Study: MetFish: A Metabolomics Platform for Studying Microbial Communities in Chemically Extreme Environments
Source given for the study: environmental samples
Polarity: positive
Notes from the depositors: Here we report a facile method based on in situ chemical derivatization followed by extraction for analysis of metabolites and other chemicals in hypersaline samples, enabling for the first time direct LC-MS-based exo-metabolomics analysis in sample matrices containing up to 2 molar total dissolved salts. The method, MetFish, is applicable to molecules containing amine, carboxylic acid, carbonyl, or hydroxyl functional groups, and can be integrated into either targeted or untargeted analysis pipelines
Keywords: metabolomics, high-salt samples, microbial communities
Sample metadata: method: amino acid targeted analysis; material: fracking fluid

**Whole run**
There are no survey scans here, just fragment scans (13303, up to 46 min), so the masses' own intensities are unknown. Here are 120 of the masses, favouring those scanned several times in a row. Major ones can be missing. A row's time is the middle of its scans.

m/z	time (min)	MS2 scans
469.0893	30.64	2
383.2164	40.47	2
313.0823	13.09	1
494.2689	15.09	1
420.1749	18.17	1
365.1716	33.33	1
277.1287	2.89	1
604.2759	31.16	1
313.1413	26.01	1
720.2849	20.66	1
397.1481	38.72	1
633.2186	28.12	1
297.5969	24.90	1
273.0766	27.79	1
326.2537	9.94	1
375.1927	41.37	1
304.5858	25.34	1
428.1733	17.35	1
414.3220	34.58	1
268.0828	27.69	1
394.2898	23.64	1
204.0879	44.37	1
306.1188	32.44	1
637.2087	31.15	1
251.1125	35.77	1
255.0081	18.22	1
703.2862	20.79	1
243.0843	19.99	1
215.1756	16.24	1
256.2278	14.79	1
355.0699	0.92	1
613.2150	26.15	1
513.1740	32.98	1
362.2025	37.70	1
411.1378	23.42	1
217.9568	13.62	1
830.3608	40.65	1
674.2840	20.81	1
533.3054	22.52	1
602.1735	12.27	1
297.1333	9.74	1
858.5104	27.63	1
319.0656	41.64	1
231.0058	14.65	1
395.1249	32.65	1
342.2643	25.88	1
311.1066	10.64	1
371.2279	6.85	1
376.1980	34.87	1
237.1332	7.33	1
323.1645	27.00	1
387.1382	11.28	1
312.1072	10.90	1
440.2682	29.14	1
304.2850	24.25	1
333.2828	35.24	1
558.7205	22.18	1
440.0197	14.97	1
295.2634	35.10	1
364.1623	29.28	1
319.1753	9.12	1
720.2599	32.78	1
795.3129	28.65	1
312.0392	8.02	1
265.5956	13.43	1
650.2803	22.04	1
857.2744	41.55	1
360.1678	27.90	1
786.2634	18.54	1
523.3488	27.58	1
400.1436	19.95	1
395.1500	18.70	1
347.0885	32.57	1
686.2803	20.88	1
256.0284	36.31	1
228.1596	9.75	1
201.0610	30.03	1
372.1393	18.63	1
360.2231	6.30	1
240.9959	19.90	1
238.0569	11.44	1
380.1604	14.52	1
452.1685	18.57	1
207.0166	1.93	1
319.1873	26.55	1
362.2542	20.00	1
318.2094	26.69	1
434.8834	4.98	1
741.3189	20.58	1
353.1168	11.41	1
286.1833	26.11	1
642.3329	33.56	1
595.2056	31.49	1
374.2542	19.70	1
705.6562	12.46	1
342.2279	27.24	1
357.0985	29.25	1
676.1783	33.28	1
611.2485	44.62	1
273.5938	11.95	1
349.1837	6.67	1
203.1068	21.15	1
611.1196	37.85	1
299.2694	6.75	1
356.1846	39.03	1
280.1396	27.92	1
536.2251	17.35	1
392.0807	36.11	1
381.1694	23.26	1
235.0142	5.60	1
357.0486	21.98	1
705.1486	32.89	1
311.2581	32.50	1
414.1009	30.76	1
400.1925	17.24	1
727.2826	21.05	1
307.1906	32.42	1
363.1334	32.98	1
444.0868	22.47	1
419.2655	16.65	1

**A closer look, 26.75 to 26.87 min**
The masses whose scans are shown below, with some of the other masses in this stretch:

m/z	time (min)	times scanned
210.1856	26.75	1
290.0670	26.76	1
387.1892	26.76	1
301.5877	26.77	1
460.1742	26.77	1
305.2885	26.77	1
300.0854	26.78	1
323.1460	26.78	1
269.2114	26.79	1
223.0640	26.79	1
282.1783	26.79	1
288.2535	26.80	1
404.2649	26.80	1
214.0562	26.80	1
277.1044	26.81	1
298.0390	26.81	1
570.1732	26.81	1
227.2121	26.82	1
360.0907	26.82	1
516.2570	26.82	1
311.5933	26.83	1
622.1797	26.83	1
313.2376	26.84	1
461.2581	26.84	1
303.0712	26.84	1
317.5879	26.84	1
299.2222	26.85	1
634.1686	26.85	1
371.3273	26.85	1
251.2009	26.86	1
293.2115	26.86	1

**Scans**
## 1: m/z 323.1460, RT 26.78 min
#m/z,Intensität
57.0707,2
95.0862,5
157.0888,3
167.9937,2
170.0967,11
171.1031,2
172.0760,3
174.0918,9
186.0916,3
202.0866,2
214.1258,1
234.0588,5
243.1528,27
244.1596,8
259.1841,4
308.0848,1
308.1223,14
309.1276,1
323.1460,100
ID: Small ions: 95.0862 C7H11+, 57.0707 C4H9+.

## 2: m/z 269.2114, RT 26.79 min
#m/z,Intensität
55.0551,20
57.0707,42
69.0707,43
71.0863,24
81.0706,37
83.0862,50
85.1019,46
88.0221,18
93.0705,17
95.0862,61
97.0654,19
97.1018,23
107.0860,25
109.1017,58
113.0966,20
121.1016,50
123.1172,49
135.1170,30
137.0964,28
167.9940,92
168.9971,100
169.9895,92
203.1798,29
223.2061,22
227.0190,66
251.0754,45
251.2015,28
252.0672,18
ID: Ion formula probably C16H29O3+. Estimated probability 0.86.
Annotated peaks:
55.0551 C4H7+
57.0707 C4H9+
69.0707 C5H9+
71.0863 C5H11+
81.0706 C6H9+
83.0862 C6H11+
85.1019 C6H13+
93.0705 C7H9+
95.0862 C7H11+
97.0654 C6H9O+
97.1018 C7H13+
107.0860 C8H11+
109.1017 C8H13+
113.0966 C7H13O+
121.1016 C9H13+
123.1172 C9H15+
135.1170 C10H15+
137.0964 C9H13O+
203.1798 C15H23+
223.2061 C15H27O+ loss of CH2O2
251.2015 C16H27O2+ loss of H2O
Structure candidates for C16H28O3 [M+H]+, most likely first:
3-dodecyloxolane-2,5-dione, CCCCCCCCCCCCC1CC(=O)OC1=O, p=14%
other, p=86%

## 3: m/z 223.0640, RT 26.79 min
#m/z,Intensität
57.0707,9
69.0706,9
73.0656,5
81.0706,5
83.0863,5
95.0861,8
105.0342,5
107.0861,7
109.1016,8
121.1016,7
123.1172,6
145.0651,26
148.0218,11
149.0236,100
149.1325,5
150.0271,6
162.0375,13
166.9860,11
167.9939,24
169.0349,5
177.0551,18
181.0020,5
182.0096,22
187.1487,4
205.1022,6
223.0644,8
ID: Small ions: 107.0861 C8H11+, 95.0861 C7H11+, 83.0863 C6H11+, 81.0706 C6H9+, 69.0706 C5H9+, 57.0707 C4H9+.

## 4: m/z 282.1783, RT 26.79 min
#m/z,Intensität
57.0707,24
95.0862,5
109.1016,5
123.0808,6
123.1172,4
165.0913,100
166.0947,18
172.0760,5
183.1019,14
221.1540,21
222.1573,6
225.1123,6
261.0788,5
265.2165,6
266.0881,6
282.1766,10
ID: Small ions: 57.0707 C4H9+.

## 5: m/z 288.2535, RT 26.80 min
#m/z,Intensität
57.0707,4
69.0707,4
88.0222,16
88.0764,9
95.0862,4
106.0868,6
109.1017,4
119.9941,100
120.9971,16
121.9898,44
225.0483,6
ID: Ion formula probably C16H34NO3+. Much of the strong signal is not assigned to this ion.

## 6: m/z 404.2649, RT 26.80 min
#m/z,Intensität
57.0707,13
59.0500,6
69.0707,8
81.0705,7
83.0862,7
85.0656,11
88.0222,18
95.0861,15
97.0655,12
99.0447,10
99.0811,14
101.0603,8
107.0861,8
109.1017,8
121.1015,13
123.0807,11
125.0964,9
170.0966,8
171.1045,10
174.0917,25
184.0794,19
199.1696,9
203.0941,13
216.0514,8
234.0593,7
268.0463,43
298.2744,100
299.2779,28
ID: Ion formula probably C20H38NO7+. Estimated probability 0.57.
Annotated peaks:
57.0707 C4H9+
59.0500 C3H7O+
69.0707 C5H9+
81.0705 C6H9+
83.0862 C6H11+
85.0656 C5H9O+
95.0861 C7H11+
97.0655 C6H9O+
99.0447 C5H7O2+
99.0811 C6H11O+
101.0603 C5H9O2+
107.0861 C8H11+
109.1017 C8H13+
121.1015 C9H13+
123.0807 C8H11O+
125.0964 C8H13O+
199.1696 C12H23O2+
216.0514 C8H10NO6+
298.2744 C18H36NO2+

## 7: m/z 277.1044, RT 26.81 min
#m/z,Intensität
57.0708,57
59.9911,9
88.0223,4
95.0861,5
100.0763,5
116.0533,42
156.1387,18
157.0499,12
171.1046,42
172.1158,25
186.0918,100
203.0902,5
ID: Ion formula probably C10H17N2O7+. This spectrum alone may not be enough to confirm it. Much of the strong signal is not assigned to this ion.

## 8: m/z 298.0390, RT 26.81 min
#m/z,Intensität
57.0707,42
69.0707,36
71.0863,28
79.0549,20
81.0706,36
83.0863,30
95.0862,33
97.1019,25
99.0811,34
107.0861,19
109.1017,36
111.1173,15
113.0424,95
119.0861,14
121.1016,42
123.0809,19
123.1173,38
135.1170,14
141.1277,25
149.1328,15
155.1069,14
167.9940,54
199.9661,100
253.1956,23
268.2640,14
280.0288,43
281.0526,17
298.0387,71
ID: Losses from the precursor: H2O to 280.0288. Small ions: 123.0809 C8H11O+, 119.0861 C9H11+, 107.0861 C8H11+, 97.1019 C7H13+, 95.0862 C7H11+, 83.0863 C6H11+, 81.0706 C6H9+, 79.0549 C6H7+, 71.0863 C5H11+, 69.0707 C5H9+, 57.0707 C4H9+. Formula candidates: C12H12NO6S+ 0.16.

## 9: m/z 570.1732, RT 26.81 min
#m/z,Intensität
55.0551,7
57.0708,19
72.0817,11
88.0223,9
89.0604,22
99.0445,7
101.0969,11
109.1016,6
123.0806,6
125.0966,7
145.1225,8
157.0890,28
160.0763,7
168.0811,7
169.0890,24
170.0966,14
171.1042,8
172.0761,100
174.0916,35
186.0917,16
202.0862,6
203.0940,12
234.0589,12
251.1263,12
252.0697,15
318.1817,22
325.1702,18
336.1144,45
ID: Small ions: 125.0966 C8H13O+, 109.1016 C8H13+, 101.0969 C6H13O+, 99.0445 C5H7O2+, 89.0604 C4H9O2+, 72.0817 C4H10N+, 57.0708 C4H9+, 55.0551 C4H7+. Formula candidates: C28H32N3O6S2+ 0.13.

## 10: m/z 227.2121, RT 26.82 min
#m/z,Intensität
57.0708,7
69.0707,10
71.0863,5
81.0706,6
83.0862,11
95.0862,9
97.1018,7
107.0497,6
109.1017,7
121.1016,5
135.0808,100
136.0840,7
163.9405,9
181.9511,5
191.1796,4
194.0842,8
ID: Ion formula probably C13H27N2O+. Much of the strong signal is not assigned to this ion.

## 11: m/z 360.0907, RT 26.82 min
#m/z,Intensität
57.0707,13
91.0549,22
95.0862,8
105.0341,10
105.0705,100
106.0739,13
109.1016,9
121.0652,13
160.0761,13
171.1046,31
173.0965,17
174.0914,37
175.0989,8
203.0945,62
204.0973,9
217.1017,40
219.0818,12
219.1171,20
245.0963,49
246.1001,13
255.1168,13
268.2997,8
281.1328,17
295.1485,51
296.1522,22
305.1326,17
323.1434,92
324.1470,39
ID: Small ions: 121.0652 C8H9O+, 109.1016 C8H13+, 105.0705 C8H9+, 95.0862 C7H11+, 91.0549 C7H7+, 57.0707 C4H9+.

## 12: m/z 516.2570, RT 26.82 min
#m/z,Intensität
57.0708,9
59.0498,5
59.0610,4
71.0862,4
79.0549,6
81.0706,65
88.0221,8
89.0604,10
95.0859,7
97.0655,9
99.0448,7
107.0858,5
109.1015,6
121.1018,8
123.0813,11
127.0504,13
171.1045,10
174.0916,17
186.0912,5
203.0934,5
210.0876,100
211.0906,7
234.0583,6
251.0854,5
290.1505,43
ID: Small ions: 127.0504 C5H7N2O2+, 123.0813 C8H11O+, 121.1018 C9H13+, 109.1015 C8H13+, 99.0448 C5H7O2+, 97.0655 C6H9O+, 95.0859 C7H11+, 89.0604 C4H9O2+, 81.0706 C6H9+, 79.0549 C6H7+, 57.0708 C4H9+. Formula candidates: C23H38N3O10+ 0.09.

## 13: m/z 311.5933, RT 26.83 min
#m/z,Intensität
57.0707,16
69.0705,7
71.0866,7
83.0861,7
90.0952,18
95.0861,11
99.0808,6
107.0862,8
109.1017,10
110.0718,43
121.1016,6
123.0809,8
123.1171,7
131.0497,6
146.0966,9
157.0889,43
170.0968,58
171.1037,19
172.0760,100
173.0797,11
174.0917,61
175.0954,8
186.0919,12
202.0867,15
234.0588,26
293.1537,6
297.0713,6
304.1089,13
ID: Small ions: 110.0718 C5H8N3+, 109.1017 C8H13+, 107.0862 C8H11+, 99.0808 C6H11O+, 95.0861 C7H11+, 83.0861 C6H11+, 71.0866 C5H11+, 69.0705 C5H9+, 57.0707 C4H9+.

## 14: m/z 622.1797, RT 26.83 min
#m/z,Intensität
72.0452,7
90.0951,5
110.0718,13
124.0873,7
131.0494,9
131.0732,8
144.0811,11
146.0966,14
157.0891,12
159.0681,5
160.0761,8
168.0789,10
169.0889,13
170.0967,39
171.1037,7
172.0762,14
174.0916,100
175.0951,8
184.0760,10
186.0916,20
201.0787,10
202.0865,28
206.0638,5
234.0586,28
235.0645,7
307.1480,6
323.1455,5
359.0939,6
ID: [M+H]+ of C30H31N5O6S2; a weak lead is CN(C)c1cccc2c(S(=O)(=O)NC(Cc3cn(S(=O)(=O)c4cccc5c(N(C)C)cccc45)cn3)C(=O)O)cccc12 or something close to it. Estimated probability 0.51.
Annotated peaks:
72.0452 C3H6NO+
110.0718 C5H8N3+
124.0873 C6H10N3+
131.0494 C9H7O+
144.0811 C10H10N+
146.0966 C10H12N+
157.0891 C11H11N+•
159.0681 C8H7N4+
160.0761 C10H10NO+
168.0789 C9H12O3+•
169.0889 C12H11N+•
172.0762 C11H10NO+
186.0916 C12H12NO+
201.0787 C10H9N4O+
202.0865 C12H12NO2+
206.0638 C11H12NOS+
323.1455 C24H19O+
Structure candidates for C30H31N5O6S2 [M+H]+, most likely first:
CN(C)c1cccc2c(S(=O)(=O)NC(Cc3cn(S(=O)(=O)c4cccc5c(N(C)C)cccc45)cn3)C(=O)O)cccc12, p=35%
CN(C)c1cccc2c(S(=O)(=O)N(C(Cc3cnc[nH]3)C(=O)O)S(=O)(=O)c3cccc4c(N(C)C)cccc34)cccc12, p=6%
other, p=59%

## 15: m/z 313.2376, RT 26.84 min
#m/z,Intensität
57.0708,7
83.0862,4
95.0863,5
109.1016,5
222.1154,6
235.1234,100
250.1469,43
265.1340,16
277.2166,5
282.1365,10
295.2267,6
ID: Small ions: 109.1016 C8H13+, 57.0708 C4H9+.

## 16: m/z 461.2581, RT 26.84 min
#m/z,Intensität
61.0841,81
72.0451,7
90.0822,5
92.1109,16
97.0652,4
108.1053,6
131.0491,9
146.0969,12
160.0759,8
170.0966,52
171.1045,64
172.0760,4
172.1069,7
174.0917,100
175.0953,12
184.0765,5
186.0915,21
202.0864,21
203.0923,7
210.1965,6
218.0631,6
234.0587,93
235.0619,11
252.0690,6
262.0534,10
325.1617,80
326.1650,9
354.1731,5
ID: Small ions: 146.0969 C10H12N+, 72.0451 C3H6NO+.

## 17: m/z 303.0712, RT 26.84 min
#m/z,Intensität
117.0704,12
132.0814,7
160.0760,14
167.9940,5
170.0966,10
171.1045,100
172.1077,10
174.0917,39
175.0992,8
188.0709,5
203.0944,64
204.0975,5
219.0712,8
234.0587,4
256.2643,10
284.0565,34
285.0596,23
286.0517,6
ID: No confident match or formula.

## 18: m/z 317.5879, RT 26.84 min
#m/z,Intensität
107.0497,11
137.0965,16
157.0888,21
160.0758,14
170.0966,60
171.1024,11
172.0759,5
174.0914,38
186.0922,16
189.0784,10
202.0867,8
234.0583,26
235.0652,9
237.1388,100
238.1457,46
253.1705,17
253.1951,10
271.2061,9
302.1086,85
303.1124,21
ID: Small ions: 107.0497 C7H7O+.

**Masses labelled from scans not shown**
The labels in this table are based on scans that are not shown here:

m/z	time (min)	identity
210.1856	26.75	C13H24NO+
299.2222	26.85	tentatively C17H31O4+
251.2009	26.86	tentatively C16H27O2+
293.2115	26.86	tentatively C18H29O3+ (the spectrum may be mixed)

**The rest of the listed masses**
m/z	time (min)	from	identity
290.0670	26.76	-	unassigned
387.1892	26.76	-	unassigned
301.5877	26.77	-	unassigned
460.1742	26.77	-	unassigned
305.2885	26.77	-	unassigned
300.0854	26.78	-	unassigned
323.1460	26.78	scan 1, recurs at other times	unassigned (perhaps background, or a peak's tail)
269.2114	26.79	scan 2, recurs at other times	tentatively C16H29O3+ (perhaps background, or a peak's tail)
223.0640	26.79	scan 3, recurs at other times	unassigned (perhaps background, or a peak's tail)
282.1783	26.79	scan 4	unassigned
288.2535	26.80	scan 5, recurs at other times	tentatively C16H34NO3+ (the spectrum may be mixed) (perhaps background, or a peak's tail)
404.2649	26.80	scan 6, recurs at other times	tentatively C20H38NO7+ (perhaps background, or a peak's tail)
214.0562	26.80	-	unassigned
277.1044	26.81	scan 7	tentatively C10H17N2O7+ (the spectrum may be mixed)
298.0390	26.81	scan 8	unassigned
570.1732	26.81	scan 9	unassigned
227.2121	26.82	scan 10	tentatively C13H27N2O+ (the spectrum may be mixed)
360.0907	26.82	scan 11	unassigned
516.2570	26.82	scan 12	unassigned
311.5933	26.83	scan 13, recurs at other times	unassigned (perhaps background, or a peak's tail)
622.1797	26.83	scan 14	tentatively CN(C)c1cccc2c(S(=O)(=O)NC(Cc3cn(S(=O)(=O)c4cccc5c(N(C)C)cccc45)cn3)C(=O)O)cccc12 or an isomer, C30H31N5O6S2 [M+H]+
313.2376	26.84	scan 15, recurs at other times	unassigned (perhaps background, or a peak's tail)
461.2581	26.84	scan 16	unassigned
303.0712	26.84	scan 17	unassigned
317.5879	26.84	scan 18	unassigned
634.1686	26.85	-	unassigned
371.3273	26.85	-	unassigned